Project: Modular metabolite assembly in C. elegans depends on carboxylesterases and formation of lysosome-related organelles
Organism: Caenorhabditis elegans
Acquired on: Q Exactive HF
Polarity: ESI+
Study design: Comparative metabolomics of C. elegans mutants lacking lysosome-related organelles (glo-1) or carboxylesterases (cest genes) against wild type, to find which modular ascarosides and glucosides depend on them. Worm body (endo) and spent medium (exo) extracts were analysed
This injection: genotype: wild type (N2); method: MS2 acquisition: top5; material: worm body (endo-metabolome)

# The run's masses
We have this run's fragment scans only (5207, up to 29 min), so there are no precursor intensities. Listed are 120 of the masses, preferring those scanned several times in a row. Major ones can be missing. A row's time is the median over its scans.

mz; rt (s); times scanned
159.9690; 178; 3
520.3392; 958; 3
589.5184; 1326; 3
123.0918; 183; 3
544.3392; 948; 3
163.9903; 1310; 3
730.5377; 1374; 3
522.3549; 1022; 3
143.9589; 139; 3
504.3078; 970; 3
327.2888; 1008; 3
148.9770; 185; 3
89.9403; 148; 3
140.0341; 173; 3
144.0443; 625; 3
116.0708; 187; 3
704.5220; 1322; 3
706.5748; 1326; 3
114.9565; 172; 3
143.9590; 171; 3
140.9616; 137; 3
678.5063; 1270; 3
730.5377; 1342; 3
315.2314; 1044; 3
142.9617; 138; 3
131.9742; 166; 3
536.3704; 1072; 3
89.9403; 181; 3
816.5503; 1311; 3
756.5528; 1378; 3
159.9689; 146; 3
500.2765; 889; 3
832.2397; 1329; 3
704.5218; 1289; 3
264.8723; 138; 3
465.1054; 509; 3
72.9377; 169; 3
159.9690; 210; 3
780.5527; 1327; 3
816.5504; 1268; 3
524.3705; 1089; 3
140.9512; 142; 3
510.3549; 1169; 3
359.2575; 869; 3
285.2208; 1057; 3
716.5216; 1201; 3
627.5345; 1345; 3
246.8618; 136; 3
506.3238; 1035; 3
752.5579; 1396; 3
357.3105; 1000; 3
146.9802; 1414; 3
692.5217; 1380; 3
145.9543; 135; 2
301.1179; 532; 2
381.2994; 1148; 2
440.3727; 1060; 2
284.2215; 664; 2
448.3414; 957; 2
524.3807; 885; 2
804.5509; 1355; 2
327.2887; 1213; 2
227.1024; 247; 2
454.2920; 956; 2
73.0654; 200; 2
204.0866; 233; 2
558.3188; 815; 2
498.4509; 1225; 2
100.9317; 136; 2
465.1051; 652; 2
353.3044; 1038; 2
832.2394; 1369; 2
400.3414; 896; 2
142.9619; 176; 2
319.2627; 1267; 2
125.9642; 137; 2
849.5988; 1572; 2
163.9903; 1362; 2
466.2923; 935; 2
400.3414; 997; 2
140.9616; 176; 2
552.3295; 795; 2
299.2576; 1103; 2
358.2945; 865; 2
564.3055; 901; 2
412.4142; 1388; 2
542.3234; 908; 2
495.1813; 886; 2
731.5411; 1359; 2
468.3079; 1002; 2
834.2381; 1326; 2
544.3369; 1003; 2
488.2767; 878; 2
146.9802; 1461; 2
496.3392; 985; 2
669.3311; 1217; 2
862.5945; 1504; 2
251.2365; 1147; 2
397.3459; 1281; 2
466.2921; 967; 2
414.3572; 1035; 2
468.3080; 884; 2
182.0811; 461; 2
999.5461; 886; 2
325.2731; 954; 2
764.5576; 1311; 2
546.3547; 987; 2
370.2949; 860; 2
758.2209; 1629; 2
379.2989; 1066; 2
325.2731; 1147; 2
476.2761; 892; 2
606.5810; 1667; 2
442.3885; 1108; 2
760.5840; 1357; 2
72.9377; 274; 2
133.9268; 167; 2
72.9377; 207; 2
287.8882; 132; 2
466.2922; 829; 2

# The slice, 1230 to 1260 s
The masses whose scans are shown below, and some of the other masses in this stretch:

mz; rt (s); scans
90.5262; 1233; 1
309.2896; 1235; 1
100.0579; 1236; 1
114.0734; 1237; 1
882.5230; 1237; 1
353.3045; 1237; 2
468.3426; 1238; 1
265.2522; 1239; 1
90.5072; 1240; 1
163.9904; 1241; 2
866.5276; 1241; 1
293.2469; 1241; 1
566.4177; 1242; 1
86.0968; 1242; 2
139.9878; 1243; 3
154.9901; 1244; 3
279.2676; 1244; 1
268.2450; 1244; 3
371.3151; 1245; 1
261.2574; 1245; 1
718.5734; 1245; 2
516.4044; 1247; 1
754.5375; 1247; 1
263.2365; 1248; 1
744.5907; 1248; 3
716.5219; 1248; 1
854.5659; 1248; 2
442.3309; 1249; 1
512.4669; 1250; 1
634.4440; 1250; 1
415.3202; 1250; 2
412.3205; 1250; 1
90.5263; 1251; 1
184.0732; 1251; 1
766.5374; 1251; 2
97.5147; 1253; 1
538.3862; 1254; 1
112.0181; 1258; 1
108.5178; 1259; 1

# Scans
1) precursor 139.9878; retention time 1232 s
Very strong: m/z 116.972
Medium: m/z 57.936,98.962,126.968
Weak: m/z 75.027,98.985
Likely inorganic or metal-containing ion. Estimated probability 0.80.

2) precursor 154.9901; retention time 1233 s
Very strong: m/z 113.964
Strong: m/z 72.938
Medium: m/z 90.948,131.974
Likely inorganic or metal-containing ion. Estimated probability 0.80.

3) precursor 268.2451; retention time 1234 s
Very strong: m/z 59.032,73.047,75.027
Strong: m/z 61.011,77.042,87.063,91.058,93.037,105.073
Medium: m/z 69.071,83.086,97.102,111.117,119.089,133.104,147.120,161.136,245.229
No confident formula. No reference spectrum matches.

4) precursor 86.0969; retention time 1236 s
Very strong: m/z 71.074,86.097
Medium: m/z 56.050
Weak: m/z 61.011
Tentative composition C5H12N+. Estimated probability 0.84.
Peaks:
86.097 C5H12N+ precursor
56.050 C3H6N+ (C2H6 lost)
Possible structures (probability):
n,n,n-trimethylethenaminium, C=C[N+](C)(C)C as [M]+ (17%)
diethyl(methanidylidene)azanium, [CH-]=[N+](CC)CC as [M+H]+ (7%)
N-ethenyl-N-methylethanamine, C=CN(C)CC as [M+H]+ (3%)
other (73%)

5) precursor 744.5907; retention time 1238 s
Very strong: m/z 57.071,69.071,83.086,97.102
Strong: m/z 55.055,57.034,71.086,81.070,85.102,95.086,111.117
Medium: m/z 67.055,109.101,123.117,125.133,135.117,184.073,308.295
Composition C42H83NO7P+; not identified further. Estimated probability 0.95. Class: Glycerophospholipids.
Peaks:
184.073 C5H15NO4P+
135.117 C10H15+
125.133 C9H17+
123.117 C9H15+
111.117 C8H15+
109.101 C8H13+
97.102 C7H13+
95.086 C7H11+
85.102 C6H13+
83.086 C6H11+
81.070 C6H9+
71.086 C5H11+
69.071 C5H9+
67.055 C5H7+
57.071 C4H9+
57.034 C3H5O+
55.055 C4H7+

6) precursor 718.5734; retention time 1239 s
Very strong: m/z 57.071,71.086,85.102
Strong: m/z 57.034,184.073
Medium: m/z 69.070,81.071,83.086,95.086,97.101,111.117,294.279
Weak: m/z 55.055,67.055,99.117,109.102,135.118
Ion C40H81NO7P+, likely [M+H]+ of C40H80NO7P; structure open. Estimated probability 0.80. Class: Glycerophospholipids.
Peaks:
184.073 C5H15NO4P+
111.117 C8H15+
109.102 C8H13+
99.117 C7H15+
97.101 C7H13+
95.086 C7H11+
85.102 C6H13+
83.086 C6H11+
81.071 C6H9+
71.086 C5H11+
69.070 C5H9+
67.055 C5H7+
57.071 C4H9+
57.034 C3H5O+
55.055 C4H7+

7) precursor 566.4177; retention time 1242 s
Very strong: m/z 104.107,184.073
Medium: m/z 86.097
Fragments are those of a lysophosphatidylcholine. Mass fits LPC 21:0, C29H60NO7P, as [M+H]+. Branching and the place of the chain on the backbone are not determined.
Peaks:
184.073 C5H15NO4P+
104.107 C5H14NO+
86.097 C5H12N+

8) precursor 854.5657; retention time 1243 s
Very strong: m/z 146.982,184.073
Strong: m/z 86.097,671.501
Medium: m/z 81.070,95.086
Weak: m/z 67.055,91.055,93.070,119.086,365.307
By mass alone: 95.086 C7H11+, 86.097 C5H12N+, 81.070 C6H9+. No confident formula. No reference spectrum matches.

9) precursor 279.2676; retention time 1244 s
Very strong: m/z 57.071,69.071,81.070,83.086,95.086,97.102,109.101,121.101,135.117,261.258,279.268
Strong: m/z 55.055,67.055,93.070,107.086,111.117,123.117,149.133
Composition C19H35O+; not identified further. Estimated probability 1.00.
Peaks:
279.268 C19H35O+ precursor
261.258 C19H33+ (H2O lost)
149.133 C11H17+
135.117 C10H15+
123.117 C9H15+
121.101 C9H13+
111.117 C8H15+
109.101 C8H13+
107.086 C8H11+
97.102 C7H13+
95.086 C7H11+
93.070 C7H9+
83.086 C6H11+
81.070 C6H9+
69.071 C5H9+
67.055 C5H7+
57.071 C4H9+
55.055 C4H7+

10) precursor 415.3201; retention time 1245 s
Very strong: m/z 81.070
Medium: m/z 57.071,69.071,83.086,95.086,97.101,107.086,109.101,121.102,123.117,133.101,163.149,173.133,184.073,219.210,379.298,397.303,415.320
Composition C27H43O3+; not identified further. Estimated probability 1.00.
Peaks:
415.320 C27H43O3+ precursor
173.133 C13H17+
163.149 C12H19+
133.101 C10H13+
123.117 C9H15+
121.102 C9H13+
109.101 C8H13+
107.086 C8H11+
97.101 C7H13+
95.086 C7H11+
83.086 C6H11+
81.070 C6H9+
69.071 C5H9+
57.071 C4H9+

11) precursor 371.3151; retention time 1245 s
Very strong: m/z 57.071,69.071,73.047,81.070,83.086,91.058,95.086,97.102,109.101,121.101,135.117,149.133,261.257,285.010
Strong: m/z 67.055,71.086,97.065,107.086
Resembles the [M+H]+ spectrum of MG 18:1 (m/z 357.2999); the precursor differs by +CH2. Likely C22H42O4, observed as [M+H]+. Likely change: one more CH2 (methylated form or homolog). Treat the relationship as a lead only.
Peaks:
149.133 C11H17+
135.117 C10H15+
121.101 C9H13+
109.101 C8H13+
107.086 C8H11+
97.102 C7H13+
97.065 C6H9O+
95.086 C7H11+
83.086 C6H11+
81.070 C6H9+
71.086 C5H11+
69.071 C5H9+
67.055 C5H7+
57.071 C4H9+

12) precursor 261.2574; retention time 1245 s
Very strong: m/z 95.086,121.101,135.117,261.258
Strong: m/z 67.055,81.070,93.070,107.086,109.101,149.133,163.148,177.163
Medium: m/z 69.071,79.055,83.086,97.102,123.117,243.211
Composition C19H33+; not identified further. Estimated probability 1.00.
Peaks:
261.258 C19H33+ precursor
163.148 C12H19+ (C7H14 lost)
149.133 C11H17+
135.117 C10H15+
123.117 C9H15+
121.101 C9H13+
109.101 C8H13+
107.086 C8H11+
97.102 C7H13+
95.086 C7H11+
93.070 C7H9+
83.086 C6H11+
81.070 C6H9+
79.055 C6H7+
69.071 C5H9+
67.055 C5H7+

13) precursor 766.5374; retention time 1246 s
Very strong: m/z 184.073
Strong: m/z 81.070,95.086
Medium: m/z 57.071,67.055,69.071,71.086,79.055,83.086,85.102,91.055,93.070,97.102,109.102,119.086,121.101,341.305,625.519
Composition C43H77NO8P+; not identified further. Estimated probability 0.93. Class: Glycerophospholipids.
Peaks:
341.305 C21H41O3+
184.073 C5H15NO4P+
121.101 C9H13+
119.086 C9H11+
109.102 C8H13+
97.102 C7H13+
95.086 C7H11+
93.070 C7H9+
91.055 C7H7+
85.102 C6H13+
83.086 C6H11+
81.070 C6H9+
79.055 C6H7+
71.086 C5H11+
69.071 C5H9+
67.055 C5H7+
57.071 C4H9+

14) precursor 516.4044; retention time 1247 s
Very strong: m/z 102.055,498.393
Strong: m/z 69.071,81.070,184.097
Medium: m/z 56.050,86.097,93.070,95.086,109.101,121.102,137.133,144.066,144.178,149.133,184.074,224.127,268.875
Composition C32H54NO4+; not identified further. Estimated probability 0.97.
Peaks:
184.097 C9H14NO3+
149.133 C11H17+
144.066 C6H10NO3+
137.133 C10H17+
121.102 C9H13+
109.101 C8H13+
102.055 C4H8NO2+
95.086 C7H11+
93.070 C7H9+
86.097 C5H12N+
81.070 C6H9+
69.071 C5H9+
56.050 C3H6N+

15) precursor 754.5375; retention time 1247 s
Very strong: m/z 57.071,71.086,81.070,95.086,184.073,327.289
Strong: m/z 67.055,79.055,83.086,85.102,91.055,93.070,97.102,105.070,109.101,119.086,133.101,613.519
Composition C42H77NO8P+; not identified further. Estimated probability 1.00. Class: Glycerophospholipids.
Peaks:
613.519 C40H69O4+
327.289 C20H39O3+
184.073 C5H15NO4P+
133.101 C10H13+
119.086 C9H11+
109.101 C8H13+
105.070 C8H9+
97.102 C7H13+
95.086 C7H11+
93.070 C7H9+
91.055 C7H7+
85.102 C6H13+
83.086 C6H11+
81.070 C6H9+
79.055 C6H7+
71.086 C5H11+
67.055 C5H7+
57.071 C4H9+

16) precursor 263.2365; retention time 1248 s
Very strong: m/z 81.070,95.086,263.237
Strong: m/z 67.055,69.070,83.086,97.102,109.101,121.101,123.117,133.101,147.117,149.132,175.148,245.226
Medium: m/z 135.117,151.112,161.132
Composition C18H31O+; not identified further. Estimated probability 1.00. Class: Fatty Acyls.
Peaks:
263.237 C18H31O+ precursor
175.148 C13H19+ (C5H12O lost)
161.132 C12H17+
151.112 C10H15O+
149.132 C11H17+
147.117 C11H15+
135.117 C10H15+
133.101 C10H13+
123.117 C9H15+
121.101 C9H13+
109.101 C8H13+
97.102 C7H13+
95.086 C7H11+
83.086 C6H11+
81.070 C6H9+
69.070 C5H9+
67.055 C5H7+

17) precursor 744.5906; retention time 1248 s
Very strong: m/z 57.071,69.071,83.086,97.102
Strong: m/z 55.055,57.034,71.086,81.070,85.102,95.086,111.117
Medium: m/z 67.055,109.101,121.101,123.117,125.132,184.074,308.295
Ion C42H83NO7P+, likely [M+H]+ of C42H82NO7P; structure open. Estimated probability 0.95. Class: Glycerophospholipids.
Peaks:
308.295 C20H38NO+
184.074 C5H15NO4P+
125.132 C9H17+
123.117 C9H15+
121.101 C9H13+
111.117 C8H15+
109.101 C8H13+
97.102 C7H13+
95.086 C7H11+
85.102 C6H13+
83.086 C6H11+
81.070 C6H9+
71.086 C5H11+
69.071 C5H9+
67.055 C5H7+
57.071 C4H9+
57.034 C3H5O+
55.055 C4H7+

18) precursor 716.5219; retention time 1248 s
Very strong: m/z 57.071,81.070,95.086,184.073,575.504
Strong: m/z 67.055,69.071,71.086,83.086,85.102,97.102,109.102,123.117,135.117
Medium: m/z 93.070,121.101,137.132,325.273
Composition C39H75NO8P+; not identified further. Estimated probability 1.00. Class: Glycerophospholipids.
Peaks:
575.504 C37H67O4+
184.073 C5H15NO4P+
137.132 C10H17+
135.117 C10H15+
123.117 C9H15+
121.101 C9H13+
109.102 C8H13+
97.102 C7H13+
95.086 C7H11+
93.070 C7H9+
85.102 C6H13+
83.086 C6H11+
81.070 C6H9+
71.086 C5H11+
69.071 C5H9+
67.055 C5H7+
57.071 C4H9+

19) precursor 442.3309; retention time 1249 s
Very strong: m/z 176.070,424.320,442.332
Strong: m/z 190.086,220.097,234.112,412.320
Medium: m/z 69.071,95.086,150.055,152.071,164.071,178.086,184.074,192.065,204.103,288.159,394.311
Composition C28H44NO3+; not identified further. Estimated probability 0.97.
Peaks:
442.332 C28H44NO3+ precursor
394.311 C27H40NO+ (CH4O2 lost)
234.112 C13H16NO3+
220.097 C12H14NO3+
204.103 C12H14NO2+
192.065 C10H10NO3+
190.086 C11H12NO2+
178.086 C10H12NO2+
176.070 C10H10NO2+
164.071 C9H10NO2+
152.071 C8H10NO2+
150.055 C8H8NO2+
95.086 C7H11+
69.071 C5H9+

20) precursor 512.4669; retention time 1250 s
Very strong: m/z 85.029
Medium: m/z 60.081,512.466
Level 3: CAR 24:0 | C31H61NO4 | [M+H]+.
Peaks:
512.466 C31H62NO4+ precursor
85.029 C4H5O2+
60.081 C3H10N+

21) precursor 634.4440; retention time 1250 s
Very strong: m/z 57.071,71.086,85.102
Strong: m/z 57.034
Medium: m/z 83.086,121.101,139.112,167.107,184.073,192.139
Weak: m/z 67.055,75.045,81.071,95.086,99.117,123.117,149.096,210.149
By mass alone: 167.107 C10H15O2+, 121.101 C9H13+, 85.102 C6H13+, 83.086 C6H11+, 71.086 C5H11+, 57.034 C3H5O+. No confident formula. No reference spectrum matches.

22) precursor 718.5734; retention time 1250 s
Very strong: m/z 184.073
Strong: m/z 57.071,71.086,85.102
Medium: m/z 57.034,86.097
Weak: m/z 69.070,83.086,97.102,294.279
ether phosphatidylcholine; PC O-32:1; C40H80NO7P; [M+H]+. Sum composition; the individual chains are not resolved.
Peaks:
294.279 C19H36NO+
184.073 C5H15NO4P+
86.097 C5H12N+
85.102 C6H13+
83.086 C6H11+
71.086 C5H11+
57.071 C4H9+
57.034 C3H5O+

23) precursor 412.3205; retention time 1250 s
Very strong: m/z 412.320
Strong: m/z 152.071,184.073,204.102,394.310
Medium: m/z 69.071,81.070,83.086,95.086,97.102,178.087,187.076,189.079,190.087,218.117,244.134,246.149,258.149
By mass alone: 97.102 C7H13+, 95.086 C7H11+, 83.086 C6H11+, 81.070 C6H9+, 69.071 C5H9+. No confident formula. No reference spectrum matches.

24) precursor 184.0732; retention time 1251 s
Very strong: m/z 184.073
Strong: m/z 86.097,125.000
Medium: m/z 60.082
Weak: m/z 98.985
Composition C5H15NO4P+; not identified further. Estimated probability 1.00.
Peaks:
184.073 C5H15NO4P+ precursor
125.000 C2H6O4P+ (C3H9N lost)
86.097 C5H12N+ (H3PO4 lost)
60.082 C3H10N+

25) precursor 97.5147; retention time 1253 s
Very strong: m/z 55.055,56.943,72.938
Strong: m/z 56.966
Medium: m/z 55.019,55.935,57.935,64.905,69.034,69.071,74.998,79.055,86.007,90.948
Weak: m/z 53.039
No confident formula. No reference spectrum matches.

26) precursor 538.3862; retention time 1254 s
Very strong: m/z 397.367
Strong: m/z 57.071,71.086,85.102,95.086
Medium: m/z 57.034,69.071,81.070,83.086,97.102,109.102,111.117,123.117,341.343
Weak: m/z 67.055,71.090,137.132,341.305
lysophosphatidylethanolamine; LPE 22:0; C27H56NO7P; [M+H]+.
Peaks:
341.343 C22H45O2+
123.117 C9H15+
111.117 C8H15+
109.102 C8H13+
97.102 C7H13+
95.086 C7H11+
85.102 C6H13+
83.086 C6H11+
81.070 C6H9+
71.086 C5H11+
69.071 C5H9+
67.055 C5H7+
57.071 C4H9+
57.034 C3H5O+

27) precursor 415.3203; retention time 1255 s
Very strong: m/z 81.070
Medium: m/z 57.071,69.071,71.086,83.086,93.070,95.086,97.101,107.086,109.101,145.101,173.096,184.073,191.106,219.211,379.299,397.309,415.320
Composition C27H43O3+; not identified further. Estimated probability 1.00.
Peaks:
415.320 C27H43O3+ precursor
219.211 C16H27+
191.106 C12H15O2+
173.096 C12H13O+
145.101 C11H13+
109.101 C8H13+
107.086 C8H11+
97.101 C7H13+
95.086 C7H11+
93.070 C7H9+
83.086 C6H11+
81.070 C6H9+
71.086 C5H11+
69.071 C5H9+
57.071 C4H9+

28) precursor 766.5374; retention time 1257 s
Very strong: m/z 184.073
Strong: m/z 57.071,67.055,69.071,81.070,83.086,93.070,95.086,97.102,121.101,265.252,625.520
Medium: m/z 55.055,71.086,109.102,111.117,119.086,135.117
Composition C43H77NO8P+; not identified further. Estimated probability 0.99. Class: Glycerophospholipids.
Peaks:
184.073 C5H15NO4P+
135.117 C10H15+
121.101 C9H13+
119.086 C9H11+
111.117 C8H15+
109.102 C8H13+
97.102 C7H13+
95.086 C7H11+
93.070 C7H9+
83.086 C6H11+
81.070 C6H9+
71.086 C5H11+
69.071 C5H9+
67.055 C5H7+
57.071 C4H9+
55.055 C4H7+

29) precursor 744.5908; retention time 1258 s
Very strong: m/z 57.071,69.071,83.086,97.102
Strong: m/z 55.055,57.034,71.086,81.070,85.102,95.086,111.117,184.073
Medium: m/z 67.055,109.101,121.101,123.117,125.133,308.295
Ion C42H83NO7P+, likely [M+H]+ of C42H82NO7P; structure open. Estimated probability 0.95. Class: Glycerophospholipids.
Peaks:
184.073 C5H15NO4P+
125.133 C9H17+
123.117 C9H15+
121.101 C9H13+
111.117 C8H15+
109.101 C8H13+
97.102 C7H13+
95.086 C7H11+
85.102 C6H13+
83.086 C6H11+
81.070 C6H9+
71.086 C5H11+
69.071 C5H9+
67.055 C5H7+
57.071 C4H9+
57.034 C3H5O+
55.055 C4H7+

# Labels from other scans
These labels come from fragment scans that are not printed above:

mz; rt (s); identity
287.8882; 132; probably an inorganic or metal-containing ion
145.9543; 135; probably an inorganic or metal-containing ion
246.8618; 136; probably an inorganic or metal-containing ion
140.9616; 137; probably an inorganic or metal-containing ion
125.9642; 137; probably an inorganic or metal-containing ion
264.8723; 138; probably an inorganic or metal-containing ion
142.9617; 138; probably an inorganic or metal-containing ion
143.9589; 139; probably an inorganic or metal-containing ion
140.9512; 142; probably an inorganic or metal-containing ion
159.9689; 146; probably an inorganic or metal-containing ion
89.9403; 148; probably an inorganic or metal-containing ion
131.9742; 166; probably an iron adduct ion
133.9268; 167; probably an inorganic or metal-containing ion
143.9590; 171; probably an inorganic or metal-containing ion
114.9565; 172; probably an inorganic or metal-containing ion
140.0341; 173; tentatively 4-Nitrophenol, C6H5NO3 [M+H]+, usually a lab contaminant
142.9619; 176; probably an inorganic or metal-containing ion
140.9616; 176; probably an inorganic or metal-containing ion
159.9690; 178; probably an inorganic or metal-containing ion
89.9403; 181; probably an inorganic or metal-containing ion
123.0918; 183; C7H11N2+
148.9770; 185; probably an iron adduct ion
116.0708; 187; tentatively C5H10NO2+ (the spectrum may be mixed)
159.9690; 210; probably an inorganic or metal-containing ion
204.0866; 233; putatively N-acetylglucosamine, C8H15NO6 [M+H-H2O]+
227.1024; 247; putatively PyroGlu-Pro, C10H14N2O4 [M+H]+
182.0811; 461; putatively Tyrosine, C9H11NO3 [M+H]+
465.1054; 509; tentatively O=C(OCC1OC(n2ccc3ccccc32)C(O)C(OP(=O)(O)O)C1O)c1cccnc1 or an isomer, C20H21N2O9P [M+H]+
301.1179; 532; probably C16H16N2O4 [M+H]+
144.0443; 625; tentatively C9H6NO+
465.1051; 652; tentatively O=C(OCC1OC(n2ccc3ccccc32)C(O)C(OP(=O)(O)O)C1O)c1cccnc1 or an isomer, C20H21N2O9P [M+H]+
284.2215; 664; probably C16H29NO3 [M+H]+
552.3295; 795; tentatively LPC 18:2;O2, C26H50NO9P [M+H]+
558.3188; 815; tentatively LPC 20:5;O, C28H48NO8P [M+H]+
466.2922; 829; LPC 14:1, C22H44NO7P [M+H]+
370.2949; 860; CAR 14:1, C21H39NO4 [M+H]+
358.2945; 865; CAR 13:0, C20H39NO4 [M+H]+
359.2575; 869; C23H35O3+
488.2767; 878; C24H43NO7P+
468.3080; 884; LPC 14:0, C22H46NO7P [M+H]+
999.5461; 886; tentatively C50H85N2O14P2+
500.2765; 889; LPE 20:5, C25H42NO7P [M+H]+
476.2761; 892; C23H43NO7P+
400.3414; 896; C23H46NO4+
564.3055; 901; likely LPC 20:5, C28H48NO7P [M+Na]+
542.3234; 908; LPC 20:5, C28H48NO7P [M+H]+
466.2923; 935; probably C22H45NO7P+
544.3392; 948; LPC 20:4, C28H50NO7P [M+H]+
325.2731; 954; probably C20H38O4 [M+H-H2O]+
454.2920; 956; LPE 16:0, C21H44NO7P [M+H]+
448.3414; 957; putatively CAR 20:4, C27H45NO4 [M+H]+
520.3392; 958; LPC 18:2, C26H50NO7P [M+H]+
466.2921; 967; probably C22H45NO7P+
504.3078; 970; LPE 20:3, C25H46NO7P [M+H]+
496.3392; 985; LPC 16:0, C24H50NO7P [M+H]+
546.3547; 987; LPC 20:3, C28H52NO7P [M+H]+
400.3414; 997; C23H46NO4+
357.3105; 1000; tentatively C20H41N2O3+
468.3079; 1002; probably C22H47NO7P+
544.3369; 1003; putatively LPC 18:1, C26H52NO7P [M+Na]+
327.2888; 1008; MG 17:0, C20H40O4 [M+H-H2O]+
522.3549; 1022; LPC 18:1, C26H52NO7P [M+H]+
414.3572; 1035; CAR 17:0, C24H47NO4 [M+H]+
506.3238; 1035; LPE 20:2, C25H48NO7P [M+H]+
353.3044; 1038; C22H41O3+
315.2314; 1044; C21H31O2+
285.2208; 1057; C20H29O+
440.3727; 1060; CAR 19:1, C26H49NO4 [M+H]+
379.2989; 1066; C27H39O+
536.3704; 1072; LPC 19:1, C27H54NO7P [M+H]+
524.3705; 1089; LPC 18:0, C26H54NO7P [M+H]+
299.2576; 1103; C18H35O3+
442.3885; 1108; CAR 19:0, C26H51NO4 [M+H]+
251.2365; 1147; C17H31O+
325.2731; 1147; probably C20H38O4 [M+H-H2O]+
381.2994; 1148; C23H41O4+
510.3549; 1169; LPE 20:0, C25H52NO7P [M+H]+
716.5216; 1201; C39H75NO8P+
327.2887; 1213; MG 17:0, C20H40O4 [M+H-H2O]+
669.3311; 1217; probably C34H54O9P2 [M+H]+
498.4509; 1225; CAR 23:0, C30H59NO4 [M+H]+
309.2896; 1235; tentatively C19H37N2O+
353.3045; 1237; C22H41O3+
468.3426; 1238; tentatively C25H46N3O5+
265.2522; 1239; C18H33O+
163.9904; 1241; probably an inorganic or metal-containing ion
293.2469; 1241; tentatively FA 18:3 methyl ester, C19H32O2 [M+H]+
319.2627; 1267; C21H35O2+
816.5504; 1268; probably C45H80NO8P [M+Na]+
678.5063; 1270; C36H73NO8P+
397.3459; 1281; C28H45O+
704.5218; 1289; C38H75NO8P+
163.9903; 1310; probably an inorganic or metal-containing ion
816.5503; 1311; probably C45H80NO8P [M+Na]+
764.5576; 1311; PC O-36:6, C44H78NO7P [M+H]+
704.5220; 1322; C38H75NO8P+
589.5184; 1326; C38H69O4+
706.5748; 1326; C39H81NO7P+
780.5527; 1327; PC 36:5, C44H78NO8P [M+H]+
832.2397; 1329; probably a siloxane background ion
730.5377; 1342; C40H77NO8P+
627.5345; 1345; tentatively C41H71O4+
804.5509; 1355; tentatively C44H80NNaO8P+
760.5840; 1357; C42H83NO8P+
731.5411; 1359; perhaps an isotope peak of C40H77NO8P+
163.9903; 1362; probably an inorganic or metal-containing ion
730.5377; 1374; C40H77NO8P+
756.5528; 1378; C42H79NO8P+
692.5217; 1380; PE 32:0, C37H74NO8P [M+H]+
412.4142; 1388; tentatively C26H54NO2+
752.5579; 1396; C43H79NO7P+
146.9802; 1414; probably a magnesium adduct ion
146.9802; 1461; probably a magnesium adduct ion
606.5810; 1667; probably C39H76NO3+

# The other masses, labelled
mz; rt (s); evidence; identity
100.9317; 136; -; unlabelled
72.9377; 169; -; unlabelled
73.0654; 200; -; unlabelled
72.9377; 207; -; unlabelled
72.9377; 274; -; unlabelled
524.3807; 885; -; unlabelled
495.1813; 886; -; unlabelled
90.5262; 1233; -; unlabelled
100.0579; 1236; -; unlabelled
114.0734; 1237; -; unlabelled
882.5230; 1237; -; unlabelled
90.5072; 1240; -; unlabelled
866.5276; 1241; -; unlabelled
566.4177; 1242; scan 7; LPC 21:0, C29H60NO7P [M+H]+
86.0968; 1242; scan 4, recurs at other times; tentatively C5H12N+ (perhaps background, or a peak's tail)
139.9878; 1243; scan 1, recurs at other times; probably an inorganic or metal-containing ion (perhaps background, or a peak's tail)
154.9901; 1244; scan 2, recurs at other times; probably an inorganic or metal-containing ion (perhaps background, or a peak's tail)
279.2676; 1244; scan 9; C19H35O+
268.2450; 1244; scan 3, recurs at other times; unlabelled (perhaps background, or a peak's tail)
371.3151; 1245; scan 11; probably C22H42O4 [M+H]+
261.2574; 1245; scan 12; C19H33+
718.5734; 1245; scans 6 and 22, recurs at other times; PC O-32:1, C40H80NO7P [M+H]+ (perhaps background, or a peak's tail)
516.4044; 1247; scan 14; C32H54NO4+
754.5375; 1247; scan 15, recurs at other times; C42H77NO8P+ (perhaps background, or a peak's tail)
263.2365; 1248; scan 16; C18H31O+
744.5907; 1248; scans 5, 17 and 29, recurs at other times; probably C42H82NO7P [M+H]+ (perhaps background, or a peak's tail)
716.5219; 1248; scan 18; C39H75NO8P+
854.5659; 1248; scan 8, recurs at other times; unlabelled (perhaps background, or a peak's tail)
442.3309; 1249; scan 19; C28H44NO3+
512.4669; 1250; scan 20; CAR 24:0, C31H61NO4 [M+H]+
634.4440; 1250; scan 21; unlabelled
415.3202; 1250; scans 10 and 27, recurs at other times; C27H43O3+ (perhaps background, or a peak's tail)
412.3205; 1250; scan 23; unlabelled
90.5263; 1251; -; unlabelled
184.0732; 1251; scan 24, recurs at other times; C5H15NO4P+ (perhaps background, or a peak's tail)
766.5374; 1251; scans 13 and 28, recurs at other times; C43H77NO8P+ (perhaps background, or a peak's tail)
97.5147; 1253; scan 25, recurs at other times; unlabelled (perhaps background, or a peak's tail)
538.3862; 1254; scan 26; LPE 22:0, C27H56NO7P [M+H]+
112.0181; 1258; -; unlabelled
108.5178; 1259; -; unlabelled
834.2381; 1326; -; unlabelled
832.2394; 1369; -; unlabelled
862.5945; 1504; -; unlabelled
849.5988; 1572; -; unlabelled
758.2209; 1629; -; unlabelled